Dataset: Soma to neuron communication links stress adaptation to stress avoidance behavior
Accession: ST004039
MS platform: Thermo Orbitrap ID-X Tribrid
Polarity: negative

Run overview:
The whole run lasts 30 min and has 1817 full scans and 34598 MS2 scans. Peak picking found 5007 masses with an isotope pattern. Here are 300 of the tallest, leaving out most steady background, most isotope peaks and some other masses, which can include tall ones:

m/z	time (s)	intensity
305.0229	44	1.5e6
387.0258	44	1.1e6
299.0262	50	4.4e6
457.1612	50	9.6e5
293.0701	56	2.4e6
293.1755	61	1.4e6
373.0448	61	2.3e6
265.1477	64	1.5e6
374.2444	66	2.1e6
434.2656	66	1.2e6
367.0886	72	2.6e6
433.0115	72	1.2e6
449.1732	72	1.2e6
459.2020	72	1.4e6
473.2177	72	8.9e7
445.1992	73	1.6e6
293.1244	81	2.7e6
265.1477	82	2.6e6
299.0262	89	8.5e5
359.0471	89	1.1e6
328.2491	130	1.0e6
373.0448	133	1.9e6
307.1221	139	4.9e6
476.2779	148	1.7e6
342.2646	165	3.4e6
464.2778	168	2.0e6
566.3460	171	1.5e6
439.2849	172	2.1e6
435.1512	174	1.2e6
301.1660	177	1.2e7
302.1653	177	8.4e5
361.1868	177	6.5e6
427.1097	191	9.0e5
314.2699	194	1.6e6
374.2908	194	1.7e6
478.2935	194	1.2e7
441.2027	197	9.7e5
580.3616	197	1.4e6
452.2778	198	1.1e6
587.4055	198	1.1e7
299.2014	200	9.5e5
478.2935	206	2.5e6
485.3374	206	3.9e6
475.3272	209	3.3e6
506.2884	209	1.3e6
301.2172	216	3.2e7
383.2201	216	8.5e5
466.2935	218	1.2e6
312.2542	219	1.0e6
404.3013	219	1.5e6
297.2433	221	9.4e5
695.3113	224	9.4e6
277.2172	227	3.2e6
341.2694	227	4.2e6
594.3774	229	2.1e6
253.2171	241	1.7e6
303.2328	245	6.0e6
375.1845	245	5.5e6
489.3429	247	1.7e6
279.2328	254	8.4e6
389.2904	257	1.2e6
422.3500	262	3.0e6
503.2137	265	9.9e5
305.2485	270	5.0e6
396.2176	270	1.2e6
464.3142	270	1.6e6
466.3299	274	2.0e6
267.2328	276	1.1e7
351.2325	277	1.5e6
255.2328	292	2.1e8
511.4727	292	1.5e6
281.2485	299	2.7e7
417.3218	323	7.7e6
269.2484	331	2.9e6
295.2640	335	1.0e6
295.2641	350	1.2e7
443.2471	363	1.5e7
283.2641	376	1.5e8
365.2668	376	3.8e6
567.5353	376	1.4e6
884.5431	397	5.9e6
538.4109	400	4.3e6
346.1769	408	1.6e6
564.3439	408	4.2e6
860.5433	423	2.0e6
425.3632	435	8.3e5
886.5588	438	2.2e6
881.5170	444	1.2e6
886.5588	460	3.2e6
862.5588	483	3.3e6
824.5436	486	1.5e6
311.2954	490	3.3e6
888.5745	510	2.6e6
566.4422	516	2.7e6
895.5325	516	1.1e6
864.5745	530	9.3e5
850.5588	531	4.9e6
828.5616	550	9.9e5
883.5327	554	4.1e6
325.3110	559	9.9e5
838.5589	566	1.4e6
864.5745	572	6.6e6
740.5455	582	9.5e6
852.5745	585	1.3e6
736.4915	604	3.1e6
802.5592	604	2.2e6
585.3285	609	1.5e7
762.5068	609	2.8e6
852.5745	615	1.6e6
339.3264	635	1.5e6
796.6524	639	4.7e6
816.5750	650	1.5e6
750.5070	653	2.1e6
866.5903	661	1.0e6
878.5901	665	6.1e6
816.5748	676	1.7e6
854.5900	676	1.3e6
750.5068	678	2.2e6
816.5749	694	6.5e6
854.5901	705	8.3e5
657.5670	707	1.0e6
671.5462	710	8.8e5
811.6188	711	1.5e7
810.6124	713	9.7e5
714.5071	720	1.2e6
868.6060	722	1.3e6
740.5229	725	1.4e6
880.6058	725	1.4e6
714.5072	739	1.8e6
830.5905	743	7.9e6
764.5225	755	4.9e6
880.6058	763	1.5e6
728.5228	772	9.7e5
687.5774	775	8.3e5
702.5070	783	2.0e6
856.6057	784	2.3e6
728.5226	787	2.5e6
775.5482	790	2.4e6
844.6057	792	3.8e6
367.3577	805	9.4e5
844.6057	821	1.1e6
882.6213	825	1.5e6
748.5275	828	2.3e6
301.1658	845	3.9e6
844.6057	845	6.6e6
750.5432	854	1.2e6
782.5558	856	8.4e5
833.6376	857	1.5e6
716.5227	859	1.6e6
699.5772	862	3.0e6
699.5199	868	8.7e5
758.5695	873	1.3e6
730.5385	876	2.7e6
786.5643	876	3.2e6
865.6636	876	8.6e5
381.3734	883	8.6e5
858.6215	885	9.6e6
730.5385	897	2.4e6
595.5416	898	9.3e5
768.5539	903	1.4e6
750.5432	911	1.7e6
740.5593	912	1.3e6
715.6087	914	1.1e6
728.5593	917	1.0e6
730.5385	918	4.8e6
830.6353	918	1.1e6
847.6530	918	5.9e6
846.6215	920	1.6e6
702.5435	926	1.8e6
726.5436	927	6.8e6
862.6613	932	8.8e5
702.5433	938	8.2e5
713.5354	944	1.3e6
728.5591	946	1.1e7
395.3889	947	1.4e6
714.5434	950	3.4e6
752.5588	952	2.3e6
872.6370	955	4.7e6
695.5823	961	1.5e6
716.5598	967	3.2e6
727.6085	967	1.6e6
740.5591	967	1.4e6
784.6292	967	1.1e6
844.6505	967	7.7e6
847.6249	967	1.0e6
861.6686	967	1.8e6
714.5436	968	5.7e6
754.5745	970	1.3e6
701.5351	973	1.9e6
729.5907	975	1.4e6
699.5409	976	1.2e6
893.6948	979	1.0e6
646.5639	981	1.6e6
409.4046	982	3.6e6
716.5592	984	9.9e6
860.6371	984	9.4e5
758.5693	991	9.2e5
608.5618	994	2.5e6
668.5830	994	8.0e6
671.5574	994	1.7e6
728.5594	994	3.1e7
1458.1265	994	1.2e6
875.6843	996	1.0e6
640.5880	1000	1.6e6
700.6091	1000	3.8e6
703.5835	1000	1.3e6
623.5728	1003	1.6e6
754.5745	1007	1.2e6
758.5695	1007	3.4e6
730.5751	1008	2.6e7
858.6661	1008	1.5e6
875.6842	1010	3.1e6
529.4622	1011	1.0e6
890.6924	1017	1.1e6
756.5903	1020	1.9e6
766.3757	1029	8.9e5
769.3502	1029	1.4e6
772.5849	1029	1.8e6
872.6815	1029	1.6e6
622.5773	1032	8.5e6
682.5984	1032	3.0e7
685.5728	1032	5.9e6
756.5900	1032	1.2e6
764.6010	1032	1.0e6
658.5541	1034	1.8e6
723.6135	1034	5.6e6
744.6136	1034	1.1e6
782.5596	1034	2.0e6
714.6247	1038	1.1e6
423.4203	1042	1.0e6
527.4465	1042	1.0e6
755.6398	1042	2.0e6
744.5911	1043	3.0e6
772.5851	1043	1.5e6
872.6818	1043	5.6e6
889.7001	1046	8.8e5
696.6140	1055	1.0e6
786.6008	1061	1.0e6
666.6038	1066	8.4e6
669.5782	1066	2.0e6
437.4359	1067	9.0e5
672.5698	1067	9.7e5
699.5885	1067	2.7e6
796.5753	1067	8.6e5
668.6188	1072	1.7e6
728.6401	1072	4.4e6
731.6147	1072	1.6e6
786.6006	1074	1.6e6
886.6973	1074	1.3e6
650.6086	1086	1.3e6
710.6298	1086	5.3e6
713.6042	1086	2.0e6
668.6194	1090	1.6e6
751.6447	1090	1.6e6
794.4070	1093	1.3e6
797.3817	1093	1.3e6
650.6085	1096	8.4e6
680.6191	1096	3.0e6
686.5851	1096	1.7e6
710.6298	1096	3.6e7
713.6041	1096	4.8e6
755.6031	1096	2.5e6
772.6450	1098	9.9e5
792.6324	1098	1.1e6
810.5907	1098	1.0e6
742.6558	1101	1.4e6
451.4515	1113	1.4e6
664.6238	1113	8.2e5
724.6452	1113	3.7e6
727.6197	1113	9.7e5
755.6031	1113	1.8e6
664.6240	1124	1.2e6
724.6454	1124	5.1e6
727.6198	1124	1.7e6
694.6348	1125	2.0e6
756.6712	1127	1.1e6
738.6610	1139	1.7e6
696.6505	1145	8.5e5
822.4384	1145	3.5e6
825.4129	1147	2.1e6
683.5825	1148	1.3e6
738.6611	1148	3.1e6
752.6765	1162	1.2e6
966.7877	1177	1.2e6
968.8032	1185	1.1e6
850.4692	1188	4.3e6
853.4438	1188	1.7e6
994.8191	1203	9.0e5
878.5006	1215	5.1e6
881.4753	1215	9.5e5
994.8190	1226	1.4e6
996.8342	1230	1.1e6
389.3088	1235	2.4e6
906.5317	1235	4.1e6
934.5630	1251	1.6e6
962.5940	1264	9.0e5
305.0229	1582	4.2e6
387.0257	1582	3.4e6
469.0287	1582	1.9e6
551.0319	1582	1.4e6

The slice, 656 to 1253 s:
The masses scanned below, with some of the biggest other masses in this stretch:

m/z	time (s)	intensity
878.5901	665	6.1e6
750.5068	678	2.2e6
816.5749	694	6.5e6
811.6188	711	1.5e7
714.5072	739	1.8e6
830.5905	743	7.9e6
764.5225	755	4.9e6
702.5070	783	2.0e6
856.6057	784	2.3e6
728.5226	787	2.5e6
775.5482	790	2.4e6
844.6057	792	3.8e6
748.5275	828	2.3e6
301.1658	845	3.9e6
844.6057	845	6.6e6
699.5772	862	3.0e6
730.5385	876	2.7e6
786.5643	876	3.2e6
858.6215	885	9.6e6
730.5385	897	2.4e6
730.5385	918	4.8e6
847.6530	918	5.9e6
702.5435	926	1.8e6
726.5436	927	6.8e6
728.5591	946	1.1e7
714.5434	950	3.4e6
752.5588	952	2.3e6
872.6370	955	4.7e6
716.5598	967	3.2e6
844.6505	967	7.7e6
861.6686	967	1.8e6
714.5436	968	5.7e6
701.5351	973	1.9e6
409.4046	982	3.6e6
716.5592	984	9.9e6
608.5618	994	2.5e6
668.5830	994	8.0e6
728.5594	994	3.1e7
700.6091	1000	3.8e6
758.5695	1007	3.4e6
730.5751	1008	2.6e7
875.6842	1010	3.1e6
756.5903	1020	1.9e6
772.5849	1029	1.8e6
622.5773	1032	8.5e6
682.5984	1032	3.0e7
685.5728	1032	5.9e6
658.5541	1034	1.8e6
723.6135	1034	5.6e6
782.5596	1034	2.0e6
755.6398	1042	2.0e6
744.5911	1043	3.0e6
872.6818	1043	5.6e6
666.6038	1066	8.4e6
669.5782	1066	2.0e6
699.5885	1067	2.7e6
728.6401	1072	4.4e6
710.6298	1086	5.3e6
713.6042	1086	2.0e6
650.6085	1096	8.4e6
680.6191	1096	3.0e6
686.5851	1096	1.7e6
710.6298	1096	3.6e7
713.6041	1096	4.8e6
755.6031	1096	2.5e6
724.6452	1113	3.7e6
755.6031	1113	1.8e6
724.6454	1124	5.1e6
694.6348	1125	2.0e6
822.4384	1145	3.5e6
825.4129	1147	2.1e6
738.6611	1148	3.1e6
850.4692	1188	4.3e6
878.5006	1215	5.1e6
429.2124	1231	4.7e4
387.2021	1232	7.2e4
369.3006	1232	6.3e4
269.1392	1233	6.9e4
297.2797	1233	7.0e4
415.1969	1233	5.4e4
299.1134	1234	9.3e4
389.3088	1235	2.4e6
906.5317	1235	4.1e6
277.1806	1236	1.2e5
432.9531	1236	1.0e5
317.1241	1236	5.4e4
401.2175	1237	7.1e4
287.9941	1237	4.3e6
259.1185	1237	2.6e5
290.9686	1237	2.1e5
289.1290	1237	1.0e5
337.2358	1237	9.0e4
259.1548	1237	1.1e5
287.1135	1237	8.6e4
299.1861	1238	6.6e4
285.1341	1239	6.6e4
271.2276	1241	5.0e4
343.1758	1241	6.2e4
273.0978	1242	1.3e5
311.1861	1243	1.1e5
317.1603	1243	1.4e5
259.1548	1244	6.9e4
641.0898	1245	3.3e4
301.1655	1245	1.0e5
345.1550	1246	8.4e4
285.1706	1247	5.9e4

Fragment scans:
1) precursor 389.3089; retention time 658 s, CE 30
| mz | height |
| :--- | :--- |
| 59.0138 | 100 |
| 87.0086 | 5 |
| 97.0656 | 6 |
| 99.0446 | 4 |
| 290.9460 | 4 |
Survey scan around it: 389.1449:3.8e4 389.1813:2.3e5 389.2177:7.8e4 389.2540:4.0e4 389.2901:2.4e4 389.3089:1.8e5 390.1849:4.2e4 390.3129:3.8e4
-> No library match. Formula candidates: C22H45O3S-, score 0.59. Top candidate: [M-H]- of C22H46O3S. If C22H45O3S-: fragment formulas: 99.0446 C5H7O2-, 97.0656 C6H9O-, 87.0086 C3H3O3-, 59.0138 C2H3O2-. The spectrum may be mixed.

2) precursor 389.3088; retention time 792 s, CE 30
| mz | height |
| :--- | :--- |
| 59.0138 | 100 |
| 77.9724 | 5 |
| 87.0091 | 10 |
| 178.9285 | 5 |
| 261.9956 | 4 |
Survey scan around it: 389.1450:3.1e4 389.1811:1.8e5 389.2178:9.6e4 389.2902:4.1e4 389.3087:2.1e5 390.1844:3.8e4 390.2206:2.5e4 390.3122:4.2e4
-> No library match. Formula candidates: C22H45O3S-, score 0.52. Top candidate: [M-H]- of C22H46O3S. If C22H45O3S-: fragment formulas: 87.0091 C3H3O3-, 59.0138 C2H3O2-. The spectrum may be mixed.

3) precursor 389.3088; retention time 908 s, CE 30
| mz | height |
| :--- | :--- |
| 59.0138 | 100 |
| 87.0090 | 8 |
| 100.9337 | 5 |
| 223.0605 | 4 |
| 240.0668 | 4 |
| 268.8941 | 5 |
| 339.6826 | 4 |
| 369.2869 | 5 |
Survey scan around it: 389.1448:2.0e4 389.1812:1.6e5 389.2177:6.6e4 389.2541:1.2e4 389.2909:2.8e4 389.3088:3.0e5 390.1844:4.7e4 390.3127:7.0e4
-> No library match. Formula candidates: C22H45O3S-, score 0.49.

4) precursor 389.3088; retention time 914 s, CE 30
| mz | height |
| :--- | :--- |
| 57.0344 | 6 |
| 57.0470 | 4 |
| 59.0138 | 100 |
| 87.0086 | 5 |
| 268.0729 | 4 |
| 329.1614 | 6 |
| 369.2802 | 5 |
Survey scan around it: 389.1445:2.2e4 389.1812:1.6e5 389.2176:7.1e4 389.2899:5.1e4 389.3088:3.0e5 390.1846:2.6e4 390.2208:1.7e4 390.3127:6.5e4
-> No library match. Formula candidates: C22H45O3S-, score 0.67. Top candidate: [M-H]- of C22H46O3S. If C22H45O3S-: fragment formulas: 87.0086 C3H3O3-, 59.0138 C2H3O2-, 57.0344 C3H5O-. The spectrum may be mixed.

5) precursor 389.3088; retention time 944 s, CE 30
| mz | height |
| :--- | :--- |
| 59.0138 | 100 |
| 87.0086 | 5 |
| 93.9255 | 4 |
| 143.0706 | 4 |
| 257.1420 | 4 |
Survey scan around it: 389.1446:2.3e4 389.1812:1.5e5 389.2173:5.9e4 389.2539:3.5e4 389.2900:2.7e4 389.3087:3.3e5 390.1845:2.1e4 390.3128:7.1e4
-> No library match. Formula candidates: C22H45O3S-, score 0.53. Top candidate: [M-H]- of C22H46O3S. If C22H45O3S-: assigned product ions: 87.0086 C3H3O3-, 59.0138 C2H3O2-.

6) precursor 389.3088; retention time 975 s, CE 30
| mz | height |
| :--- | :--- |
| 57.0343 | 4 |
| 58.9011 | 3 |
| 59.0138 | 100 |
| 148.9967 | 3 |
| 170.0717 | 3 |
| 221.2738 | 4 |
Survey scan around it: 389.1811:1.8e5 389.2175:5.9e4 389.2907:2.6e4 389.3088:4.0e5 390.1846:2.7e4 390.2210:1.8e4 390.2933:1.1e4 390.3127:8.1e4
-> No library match. Formula candidates: C22H45O3S-, score 0.55. Top candidate: [M-H]- of C22H46O3S.

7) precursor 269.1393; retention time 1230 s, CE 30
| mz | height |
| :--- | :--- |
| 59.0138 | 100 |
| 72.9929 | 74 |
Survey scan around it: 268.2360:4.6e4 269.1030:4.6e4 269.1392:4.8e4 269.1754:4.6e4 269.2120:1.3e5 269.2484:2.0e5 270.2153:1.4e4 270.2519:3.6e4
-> Ion formula probably C14H21O5-. This scan alone may not settle the call. Confidence 0.71. The spectrum may be mixed.
Peak assignments: 72.9929 C2HO3- (C12H20O2 lost); 59.0138 C2H3O2-

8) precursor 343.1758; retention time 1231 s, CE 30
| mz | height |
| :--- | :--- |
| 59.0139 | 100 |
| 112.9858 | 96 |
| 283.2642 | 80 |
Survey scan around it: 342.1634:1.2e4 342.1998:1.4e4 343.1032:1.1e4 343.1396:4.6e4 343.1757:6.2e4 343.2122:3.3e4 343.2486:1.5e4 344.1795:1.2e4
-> Ion formula probably C17H27O7-. The spectrum may be mixed.

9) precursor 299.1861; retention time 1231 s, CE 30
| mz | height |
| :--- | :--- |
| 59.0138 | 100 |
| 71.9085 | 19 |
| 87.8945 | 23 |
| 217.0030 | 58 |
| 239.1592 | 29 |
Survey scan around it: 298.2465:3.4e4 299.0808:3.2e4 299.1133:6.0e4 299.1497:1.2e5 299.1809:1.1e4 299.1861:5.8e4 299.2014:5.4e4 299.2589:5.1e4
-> Ion formula probably C16H27O5-. The spectrum may be mixed.

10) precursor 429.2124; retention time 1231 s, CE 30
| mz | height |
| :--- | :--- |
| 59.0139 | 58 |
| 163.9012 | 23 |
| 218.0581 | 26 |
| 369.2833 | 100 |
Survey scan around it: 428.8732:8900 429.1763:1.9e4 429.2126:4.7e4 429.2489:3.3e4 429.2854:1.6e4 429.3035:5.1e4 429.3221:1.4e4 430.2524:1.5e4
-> Ion formula probably C21H33O9-. This ion alone may not settle the call. Some main peaks are unassigned, so the spectrum may be mixed. The spectrum may be mixed.

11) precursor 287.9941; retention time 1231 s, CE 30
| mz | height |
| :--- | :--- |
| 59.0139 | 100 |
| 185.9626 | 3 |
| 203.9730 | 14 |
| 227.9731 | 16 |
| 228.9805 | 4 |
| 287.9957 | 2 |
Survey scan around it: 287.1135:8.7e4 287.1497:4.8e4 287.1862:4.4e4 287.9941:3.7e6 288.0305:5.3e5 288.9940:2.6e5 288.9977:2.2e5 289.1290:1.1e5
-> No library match. Formula candidates: C8H8N3O5P2-, score 0.48; C6H11NO8PS-, score 0.13. Precursor loses C2H4O2 to 227.9731.

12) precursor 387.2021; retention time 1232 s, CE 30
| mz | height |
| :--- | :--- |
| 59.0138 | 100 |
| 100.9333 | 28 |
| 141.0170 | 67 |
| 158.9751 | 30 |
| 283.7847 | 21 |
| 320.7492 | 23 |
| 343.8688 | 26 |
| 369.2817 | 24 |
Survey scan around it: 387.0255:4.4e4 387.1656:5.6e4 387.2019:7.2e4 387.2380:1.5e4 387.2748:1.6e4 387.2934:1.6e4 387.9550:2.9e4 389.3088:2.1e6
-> Ion formula probably C19H31O8-. This scan alone may not settle the call. Some main peaks are unassigned, so the spectrum may be mixed. The spectrum may be mixed.

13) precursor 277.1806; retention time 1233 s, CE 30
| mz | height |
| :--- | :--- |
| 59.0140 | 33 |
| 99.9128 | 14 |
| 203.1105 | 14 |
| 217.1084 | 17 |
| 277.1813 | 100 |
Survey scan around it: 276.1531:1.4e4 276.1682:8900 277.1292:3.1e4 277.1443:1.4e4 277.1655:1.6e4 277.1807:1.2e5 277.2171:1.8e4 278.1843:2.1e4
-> C17H25O3-; most likely C17H26O3 as [M-H]-. No structure assigned.

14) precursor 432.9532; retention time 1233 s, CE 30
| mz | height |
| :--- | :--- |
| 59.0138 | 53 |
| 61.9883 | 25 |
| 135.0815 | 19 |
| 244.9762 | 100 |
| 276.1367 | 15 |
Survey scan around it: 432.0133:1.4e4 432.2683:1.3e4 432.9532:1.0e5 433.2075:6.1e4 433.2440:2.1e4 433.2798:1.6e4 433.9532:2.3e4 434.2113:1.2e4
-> Reads as inorganic or metal-containing ion. This scan alone may not settle the call. Confidence 0.78. The spectrum may be mixed.

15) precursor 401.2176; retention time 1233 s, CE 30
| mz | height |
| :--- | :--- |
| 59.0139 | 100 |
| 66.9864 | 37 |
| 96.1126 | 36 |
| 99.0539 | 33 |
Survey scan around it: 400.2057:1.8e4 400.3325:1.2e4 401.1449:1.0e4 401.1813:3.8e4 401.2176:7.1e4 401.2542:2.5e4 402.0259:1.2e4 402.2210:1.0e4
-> Ion formula probably C20H33O8-. Some main peaks are unassigned, so the spectrum may be mixed. The spectrum may be mixed.

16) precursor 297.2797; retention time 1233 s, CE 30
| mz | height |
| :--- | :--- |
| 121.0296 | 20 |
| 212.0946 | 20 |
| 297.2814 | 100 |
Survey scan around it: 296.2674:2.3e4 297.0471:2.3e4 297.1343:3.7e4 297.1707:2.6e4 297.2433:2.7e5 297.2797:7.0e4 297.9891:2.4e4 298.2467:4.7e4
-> Ion formula probably C19H37O2-. This scan alone may not settle the call. The spectrum may be mixed.

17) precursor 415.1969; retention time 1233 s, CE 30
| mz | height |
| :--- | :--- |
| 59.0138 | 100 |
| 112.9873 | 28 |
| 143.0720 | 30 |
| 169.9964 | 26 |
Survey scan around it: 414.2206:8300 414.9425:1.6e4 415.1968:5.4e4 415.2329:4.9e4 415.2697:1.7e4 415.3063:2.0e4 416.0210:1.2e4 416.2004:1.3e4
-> Ion formula probably C20H31O9-. This scan alone may not settle the call. Confidence 0.87. The spectrum may be mixed.
Peak assignments: 143.0720 C7H11O3-; 112.9873 C4HO4-; 59.0138 C2H3O2-

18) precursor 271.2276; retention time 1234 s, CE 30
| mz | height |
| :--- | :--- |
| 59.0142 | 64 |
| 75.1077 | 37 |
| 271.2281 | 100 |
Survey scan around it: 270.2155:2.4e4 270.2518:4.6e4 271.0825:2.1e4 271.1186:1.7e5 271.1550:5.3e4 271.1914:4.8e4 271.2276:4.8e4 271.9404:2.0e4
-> Ion formula probably C16H31O3-. This scan alone may not settle the call. Confidence 0.76. The spectrum may be mixed.
Peak assignments: 271.2281 C16H31O3- precursor; 59.0142 C2H3O2-

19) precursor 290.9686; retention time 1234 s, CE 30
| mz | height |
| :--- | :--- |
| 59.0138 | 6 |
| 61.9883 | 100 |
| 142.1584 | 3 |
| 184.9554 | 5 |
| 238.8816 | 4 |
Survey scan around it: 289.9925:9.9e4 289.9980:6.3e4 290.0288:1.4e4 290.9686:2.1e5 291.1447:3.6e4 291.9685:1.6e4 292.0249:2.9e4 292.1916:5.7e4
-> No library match. Formula candidates: C8H5Cl2N4O4-, score 0.23.

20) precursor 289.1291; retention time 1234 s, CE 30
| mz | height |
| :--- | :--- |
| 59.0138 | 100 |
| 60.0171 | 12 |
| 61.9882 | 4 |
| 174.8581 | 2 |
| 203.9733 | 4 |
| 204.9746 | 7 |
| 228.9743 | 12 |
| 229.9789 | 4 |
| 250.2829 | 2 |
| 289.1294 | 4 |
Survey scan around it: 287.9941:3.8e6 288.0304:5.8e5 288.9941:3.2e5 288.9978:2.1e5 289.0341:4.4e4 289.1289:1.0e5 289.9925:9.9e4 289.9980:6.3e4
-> Ion formula probably C13H21O7-. This ion alone may not settle the call. Confidence 0.83. The spectrum may be mixed.
Peak assignments: 289.1294 C13H21O7- precursor; 59.0138 C2H3O2-

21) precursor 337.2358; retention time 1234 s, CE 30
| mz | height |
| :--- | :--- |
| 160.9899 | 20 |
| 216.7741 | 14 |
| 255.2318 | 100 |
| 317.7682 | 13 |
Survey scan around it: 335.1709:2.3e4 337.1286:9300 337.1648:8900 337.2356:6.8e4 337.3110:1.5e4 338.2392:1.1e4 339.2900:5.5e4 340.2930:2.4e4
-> Ion formula probably C18H34NaO4-. This ion alone may not settle the call.

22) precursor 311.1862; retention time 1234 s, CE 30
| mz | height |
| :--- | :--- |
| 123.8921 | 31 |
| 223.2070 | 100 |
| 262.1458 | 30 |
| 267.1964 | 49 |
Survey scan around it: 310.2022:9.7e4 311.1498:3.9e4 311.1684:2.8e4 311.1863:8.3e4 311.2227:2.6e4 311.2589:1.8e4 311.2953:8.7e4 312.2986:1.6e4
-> C17H27O5-; most likely C17H28O5 as [M-H]-. No structure assigned. Confidence 0.75. The spectrum may be mixed.
Chance of each structure for C17H28O5 [M-H]-: COC(C)(C)CCCC(C)CC=C(C(=O)O)C(C)=CC(=O)O 0.45; not listed 0.55
Peak assignments: 267.1964 C16H27O3- (CO2 lost); 223.2070 C15H27O- (C2O4 lost)

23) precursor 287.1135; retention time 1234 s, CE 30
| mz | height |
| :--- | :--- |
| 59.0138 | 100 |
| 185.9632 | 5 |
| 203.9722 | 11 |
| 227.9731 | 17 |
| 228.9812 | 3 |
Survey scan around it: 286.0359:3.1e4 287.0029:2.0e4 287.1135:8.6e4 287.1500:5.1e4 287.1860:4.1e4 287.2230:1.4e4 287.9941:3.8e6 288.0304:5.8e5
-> Ion formula probably C13H19O7-. Confidence 0.56. The spectrum may be mixed.
Peak assignments: 59.0138 C2H3O2-

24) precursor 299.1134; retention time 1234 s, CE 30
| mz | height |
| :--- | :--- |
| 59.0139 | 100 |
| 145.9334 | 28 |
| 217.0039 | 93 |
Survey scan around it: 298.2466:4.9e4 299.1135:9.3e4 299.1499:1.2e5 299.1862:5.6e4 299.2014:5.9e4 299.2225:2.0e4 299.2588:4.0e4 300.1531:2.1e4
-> Ion formula probably C14H19O7-. This scan alone may not settle the call. The spectrum may be mixed.

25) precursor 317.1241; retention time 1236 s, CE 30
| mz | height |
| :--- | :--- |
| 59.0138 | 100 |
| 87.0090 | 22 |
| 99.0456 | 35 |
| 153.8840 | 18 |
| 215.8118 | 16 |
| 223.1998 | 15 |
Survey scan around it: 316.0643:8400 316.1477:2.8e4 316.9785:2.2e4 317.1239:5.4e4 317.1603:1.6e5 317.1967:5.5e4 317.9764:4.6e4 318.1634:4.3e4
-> The ion is C14H21O8-. Confidence 0.97.
Peak assignments: 99.0456 C5H7O2-; 87.0090 C3H3O3-; 59.0138 C2H3O2-

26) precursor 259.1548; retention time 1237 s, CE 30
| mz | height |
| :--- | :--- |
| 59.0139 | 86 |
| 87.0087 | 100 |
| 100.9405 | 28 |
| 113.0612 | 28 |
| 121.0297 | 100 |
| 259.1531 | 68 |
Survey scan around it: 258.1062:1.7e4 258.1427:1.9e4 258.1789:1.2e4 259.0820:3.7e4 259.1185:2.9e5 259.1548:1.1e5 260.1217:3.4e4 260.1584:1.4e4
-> The ion is C13H23O5-. Confidence 1.00.
Peak assignments: 259.1531 C13H23O5- precursor; 121.0297 C7H5O2-; 113.0612 C6H9O2- (C7H14O3 lost); 87.0087 C3H3O3- (C10H20O2 lost); 59.0139 C2H3O2-

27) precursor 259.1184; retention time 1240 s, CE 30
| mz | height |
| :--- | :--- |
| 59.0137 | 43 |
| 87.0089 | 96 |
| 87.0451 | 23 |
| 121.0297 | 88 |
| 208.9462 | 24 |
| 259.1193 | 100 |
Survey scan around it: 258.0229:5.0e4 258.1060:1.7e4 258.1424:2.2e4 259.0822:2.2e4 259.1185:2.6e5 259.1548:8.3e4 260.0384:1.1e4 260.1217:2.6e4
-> The ion is C12H19O6-. Confidence 0.96.
Peak assignments: 259.1193 C12H19O6- precursor; 121.0297 C7H5O2-; 87.0451 C4H7O2- (C8H12O4 lost); 87.0089 C3H3O3- (C9H16O3 lost); 59.0137 C2H3O2-

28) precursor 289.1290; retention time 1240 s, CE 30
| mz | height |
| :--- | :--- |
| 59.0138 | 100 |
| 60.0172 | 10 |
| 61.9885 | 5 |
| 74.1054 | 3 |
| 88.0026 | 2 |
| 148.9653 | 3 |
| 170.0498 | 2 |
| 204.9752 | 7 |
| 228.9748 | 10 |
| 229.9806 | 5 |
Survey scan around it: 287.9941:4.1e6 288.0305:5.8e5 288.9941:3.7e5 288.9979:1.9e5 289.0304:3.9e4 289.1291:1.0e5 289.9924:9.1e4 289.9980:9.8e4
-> The ion is C13H21O7-. This ion alone may not settle the call. Confidence 0.93.
Peak assignments: 59.0138 C2H3O2-

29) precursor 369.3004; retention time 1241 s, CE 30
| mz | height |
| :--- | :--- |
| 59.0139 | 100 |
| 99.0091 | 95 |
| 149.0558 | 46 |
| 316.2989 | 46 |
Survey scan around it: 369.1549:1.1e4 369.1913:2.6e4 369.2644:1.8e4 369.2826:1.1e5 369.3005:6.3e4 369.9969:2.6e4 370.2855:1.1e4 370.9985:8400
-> The ion is C22H41O4-. Confidence 0.94.
Peak assignments: 99.0091 C4H3O3-; 59.0139 C2H3O2-

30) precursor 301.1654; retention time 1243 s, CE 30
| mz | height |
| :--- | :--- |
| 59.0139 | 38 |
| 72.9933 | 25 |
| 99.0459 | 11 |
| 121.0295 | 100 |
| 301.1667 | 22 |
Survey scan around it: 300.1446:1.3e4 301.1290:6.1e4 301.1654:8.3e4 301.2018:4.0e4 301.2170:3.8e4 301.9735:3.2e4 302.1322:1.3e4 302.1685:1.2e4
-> The ion is C15H25O6-. Confidence 0.96.
Peak assignments: 301.1667 C15H25O6- precursor; 121.0295 C7H5O2-; 99.0459 C5H7O2-; 72.9933 C2HO3-; 59.0139 C2H3O2-

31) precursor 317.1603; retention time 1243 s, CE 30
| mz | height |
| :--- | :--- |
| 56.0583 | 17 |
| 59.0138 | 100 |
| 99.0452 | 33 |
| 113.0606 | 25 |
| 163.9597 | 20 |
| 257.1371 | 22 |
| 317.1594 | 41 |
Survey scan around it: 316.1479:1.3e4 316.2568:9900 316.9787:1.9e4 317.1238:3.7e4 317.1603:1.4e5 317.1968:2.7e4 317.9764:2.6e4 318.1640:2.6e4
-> The ion is C15H25O7-. Confidence 0.98.
Peak assignments: 317.1594 C15H25O7- precursor; 113.0606 C6H9O2-; 99.0452 C5H7O2-; 59.0138 C2H3O2-

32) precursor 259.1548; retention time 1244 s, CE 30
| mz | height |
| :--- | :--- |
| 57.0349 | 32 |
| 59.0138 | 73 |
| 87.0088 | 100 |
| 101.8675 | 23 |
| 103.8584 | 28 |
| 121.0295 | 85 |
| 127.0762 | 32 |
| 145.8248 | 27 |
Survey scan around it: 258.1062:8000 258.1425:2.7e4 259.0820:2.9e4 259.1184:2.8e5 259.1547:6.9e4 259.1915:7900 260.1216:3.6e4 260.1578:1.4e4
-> The ion is C13H23O5-. Confidence 1.00.
Peak assignments: 127.0762 C7H11O2- (C6H12O3 lost); 121.0295 C7H5O2-; 87.0088 C3H3O3- (C10H20O2 lost); 59.0138 C2H3O2-; 57.0349 C3H5O-

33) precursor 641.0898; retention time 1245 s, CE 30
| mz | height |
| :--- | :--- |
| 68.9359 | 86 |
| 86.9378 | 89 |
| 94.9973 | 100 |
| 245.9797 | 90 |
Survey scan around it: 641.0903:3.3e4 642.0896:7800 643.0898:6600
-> Reads as inorganic or metal-containing ion. Confidence 0.65.

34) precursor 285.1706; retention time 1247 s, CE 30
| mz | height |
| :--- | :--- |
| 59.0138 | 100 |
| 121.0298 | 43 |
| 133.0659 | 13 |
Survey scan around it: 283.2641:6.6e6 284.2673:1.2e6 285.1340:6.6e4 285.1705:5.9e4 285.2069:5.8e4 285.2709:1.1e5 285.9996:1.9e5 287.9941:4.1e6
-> The ion is C15H25O5-. Confidence 0.92.
Peak assignments: 133.0659 C9H9O-; 121.0298 C7H5O2-; 59.0138 C2H3O2-

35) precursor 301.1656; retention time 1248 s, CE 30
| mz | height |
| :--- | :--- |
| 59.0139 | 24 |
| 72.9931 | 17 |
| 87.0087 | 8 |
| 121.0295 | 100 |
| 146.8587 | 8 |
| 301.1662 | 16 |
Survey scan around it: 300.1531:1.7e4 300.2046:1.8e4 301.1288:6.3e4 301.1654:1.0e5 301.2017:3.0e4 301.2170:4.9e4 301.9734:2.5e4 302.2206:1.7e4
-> The ion is C15H25O6-. Confidence 0.96.
Peak assignments: 301.1662 C15H25O6- precursor; 121.0295 C7H5O2-; 87.0087 C3H3O3-; 72.9931 C2HO3-; 59.0139 C2H3O2-

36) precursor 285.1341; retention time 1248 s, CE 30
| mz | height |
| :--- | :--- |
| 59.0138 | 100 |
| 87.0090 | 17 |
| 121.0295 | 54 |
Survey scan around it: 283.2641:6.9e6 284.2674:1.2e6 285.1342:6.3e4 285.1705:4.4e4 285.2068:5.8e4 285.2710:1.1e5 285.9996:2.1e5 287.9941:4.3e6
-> The ion is C14H21O6-. Confidence 0.99.
Peak assignments: 121.0295 C7H5O2- (C7H16O4 lost); 87.0090 C3H3O3- (C11H18O3 lost); 59.0138 C2H3O2-

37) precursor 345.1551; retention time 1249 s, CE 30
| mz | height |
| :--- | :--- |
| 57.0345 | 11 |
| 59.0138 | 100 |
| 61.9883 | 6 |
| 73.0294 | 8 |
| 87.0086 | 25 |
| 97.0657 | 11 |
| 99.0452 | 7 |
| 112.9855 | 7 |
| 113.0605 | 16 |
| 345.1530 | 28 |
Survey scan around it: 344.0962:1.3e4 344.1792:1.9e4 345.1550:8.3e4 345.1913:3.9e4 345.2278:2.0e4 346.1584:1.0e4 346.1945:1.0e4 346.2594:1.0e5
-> Ion formula probably C16H25O8-. Confidence 0.88.
Peak assignments: 345.1530 C16H25O8- precursor; 113.0605 C6H9O2-; 99.0452 C5H7O2-; 97.0657 C6H9O-; 87.0086 C3H3O3-; 73.0294 C3H5O2-; 59.0138 C2H3O2-; 57.0345 C3H5O-

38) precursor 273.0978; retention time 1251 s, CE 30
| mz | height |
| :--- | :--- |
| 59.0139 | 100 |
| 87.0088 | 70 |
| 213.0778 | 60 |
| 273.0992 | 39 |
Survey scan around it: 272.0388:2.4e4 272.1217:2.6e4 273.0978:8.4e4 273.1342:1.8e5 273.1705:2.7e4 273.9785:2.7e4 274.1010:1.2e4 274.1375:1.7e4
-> The ion is C12H17O7-. Confidence 0.99.
Peak assignments: 273.0992 C12H17O7- precursor; 213.0778 C10H13O5- (C2H4O2 lost); 87.0088 C3H3O3- (C9H14O4 lost); 59.0139 C2H3O2-

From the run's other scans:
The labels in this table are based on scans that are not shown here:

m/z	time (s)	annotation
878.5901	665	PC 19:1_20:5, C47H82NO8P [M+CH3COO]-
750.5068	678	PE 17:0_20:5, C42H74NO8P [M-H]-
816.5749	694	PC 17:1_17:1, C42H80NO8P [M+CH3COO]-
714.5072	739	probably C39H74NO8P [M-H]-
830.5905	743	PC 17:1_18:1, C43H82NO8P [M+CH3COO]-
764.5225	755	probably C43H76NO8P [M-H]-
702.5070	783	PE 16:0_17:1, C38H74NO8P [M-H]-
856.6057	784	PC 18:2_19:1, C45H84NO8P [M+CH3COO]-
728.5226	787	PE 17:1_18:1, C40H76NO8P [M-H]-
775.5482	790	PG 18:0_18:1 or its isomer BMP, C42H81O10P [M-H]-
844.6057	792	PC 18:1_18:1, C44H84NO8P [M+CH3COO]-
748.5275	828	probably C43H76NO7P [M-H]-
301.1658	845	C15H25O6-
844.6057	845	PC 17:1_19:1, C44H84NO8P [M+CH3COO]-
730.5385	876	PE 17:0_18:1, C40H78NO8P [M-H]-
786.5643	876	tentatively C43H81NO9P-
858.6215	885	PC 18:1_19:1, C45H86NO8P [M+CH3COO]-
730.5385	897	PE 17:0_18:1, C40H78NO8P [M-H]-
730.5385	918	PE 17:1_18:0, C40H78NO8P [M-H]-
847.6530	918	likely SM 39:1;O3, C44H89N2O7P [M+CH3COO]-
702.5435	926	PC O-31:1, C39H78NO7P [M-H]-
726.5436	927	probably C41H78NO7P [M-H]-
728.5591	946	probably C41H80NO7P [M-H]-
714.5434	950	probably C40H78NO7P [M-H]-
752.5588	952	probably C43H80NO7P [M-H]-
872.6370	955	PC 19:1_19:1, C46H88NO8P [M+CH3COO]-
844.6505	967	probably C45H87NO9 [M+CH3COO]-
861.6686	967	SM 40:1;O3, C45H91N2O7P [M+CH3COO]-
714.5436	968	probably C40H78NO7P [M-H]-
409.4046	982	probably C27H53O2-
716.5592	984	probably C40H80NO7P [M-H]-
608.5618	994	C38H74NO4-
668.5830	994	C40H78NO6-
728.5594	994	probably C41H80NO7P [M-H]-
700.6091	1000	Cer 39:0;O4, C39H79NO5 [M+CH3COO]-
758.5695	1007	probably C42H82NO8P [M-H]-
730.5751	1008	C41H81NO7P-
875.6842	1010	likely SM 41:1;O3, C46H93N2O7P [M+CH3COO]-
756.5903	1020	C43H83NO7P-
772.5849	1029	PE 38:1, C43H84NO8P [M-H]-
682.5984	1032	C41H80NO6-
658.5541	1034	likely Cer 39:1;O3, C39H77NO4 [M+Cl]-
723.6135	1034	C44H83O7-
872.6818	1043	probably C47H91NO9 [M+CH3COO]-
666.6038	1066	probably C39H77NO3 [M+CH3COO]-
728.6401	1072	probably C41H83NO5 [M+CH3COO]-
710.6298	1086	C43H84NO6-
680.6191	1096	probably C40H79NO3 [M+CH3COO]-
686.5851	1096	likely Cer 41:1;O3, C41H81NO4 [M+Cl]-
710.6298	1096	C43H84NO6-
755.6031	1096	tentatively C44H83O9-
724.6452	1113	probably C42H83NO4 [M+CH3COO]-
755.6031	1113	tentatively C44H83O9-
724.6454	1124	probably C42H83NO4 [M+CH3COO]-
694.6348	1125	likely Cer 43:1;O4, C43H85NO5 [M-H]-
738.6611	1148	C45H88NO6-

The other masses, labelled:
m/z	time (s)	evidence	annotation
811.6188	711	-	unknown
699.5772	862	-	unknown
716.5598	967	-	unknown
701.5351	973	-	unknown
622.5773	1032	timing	probably [M-H]- of the molecule that gives 658.5541 (likely Cer 39:1;O3)
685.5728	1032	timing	probably [M+NO3]- of the molecule that gives 658.5541 (likely Cer 39:1;O3)
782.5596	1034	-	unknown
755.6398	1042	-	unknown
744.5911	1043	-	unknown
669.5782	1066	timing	probably [M+NO3]- of the molecule that gives 666.6038 (C39H77NO3)
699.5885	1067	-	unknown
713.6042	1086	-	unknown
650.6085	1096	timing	probably [M-H]- of the molecule that gives 686.5851 (likely Cer 41:1;O3)
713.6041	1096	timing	probably [M+NO3]- of the molecule that gives 686.5851 (likely Cer 41:1;O3)
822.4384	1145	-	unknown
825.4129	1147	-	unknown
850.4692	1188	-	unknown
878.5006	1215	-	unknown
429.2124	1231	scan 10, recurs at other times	tentatively C21H33O9- (the spectrum may be mixed) (perhaps background, or a peak's tail)
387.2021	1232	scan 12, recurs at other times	tentatively C19H31O8- (the spectrum may be mixed) (perhaps background, or a peak's tail)
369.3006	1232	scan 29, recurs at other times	C22H41O4- (perhaps background, or a peak's tail)
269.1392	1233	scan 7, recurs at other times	tentatively C14H21O5- (the spectrum may be mixed) (perhaps background, or a peak's tail)
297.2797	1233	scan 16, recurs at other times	tentatively C19H37O2- (the spectrum may be mixed) (perhaps background, or a peak's tail)
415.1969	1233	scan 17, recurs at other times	tentatively C20H31O9- (the spectrum may be mixed) (perhaps background, or a peak's tail)
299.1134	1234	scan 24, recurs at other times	tentatively C14H19O7- (the spectrum may be mixed) (perhaps background, or a peak's tail)
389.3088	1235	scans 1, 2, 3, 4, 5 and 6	unknown
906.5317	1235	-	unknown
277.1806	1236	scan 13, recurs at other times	probably C17H26O3 [M-H]- (perhaps background, or a peak's tail)
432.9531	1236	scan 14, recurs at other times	probably an inorganic or metal-containing ion (perhaps background, or a peak's tail)
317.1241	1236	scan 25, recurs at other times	C14H21O8- (perhaps background, or a peak's tail)
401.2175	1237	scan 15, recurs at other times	tentatively C20H33O8- (the spectrum may be mixed) (perhaps background, or a peak's tail)
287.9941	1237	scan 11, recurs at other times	unknown (perhaps background, or a peak's tail)
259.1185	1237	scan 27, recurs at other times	C12H19O6- (perhaps background, or a peak's tail)
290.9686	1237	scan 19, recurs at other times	unknown (perhaps background, or a peak's tail)
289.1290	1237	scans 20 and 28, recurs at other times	tentatively C13H21O7- (the spectrum may be mixed) (perhaps background, or a peak's tail)
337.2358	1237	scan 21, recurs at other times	tentatively C18H34NaO4- (perhaps background, or a peak's tail)
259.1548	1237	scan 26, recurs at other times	C13H23O5- (perhaps background, or a peak's tail)
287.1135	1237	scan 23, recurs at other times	tentatively C13H19O7- (the spectrum may be mixed) (perhaps background, or a peak's tail)
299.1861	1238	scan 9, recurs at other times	tentatively C16H27O5- (the spectrum may be mixed) (perhaps background, or a peak's tail)
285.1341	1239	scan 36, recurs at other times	C14H21O6- (perhaps background, or a peak's tail)
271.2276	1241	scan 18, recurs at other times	tentatively C16H31O3- (the spectrum may be mixed) (perhaps background, or a peak's tail)
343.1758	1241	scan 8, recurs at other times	tentatively C17H27O7- (the spectrum may be mixed) (perhaps background, or a peak's tail)
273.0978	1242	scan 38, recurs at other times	C12H17O7- (perhaps background, or a peak's tail)
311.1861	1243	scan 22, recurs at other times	probably C17H28O5 [M-H]- (the spectrum may be mixed) (perhaps background, or a peak's tail)
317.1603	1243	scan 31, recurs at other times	C15H25O7- (perhaps background, or a peak's tail)
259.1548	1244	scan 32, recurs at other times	C13H23O5- (perhaps background, or a peak's tail)
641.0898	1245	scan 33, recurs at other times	probably an inorganic or metal-containing ion (perhaps background, or a peak's tail)
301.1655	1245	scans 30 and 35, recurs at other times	C15H25O6- (perhaps background, or a peak's tail)
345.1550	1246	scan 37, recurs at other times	tentatively C16H25O8- (perhaps background, or a peak's tail)
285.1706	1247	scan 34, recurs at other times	C15H25O5- (perhaps background, or a peak's tail)

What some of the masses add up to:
- At 1034 s, 3 masses probably come from one molecule, likely Cer 39:1;O3 (C39H77NO4): 658.5541 [M+Cl]-, 622.5773 [M-H]- and 685.5728 [M+NO3]-.
- At 1066 s, 2 masses probably come from one molecule, C39H77NO3: 666.6038 [M+CH3COO]- and 669.5782 [M+NO3]-.
- At 1096 s, 3 masses probably come from one molecule, likely Cer 41:1;O3 (C41H81NO4): 686.5851 [M+Cl]-, 650.6085 [M-H]- and 713.6041 [M+NO3]-.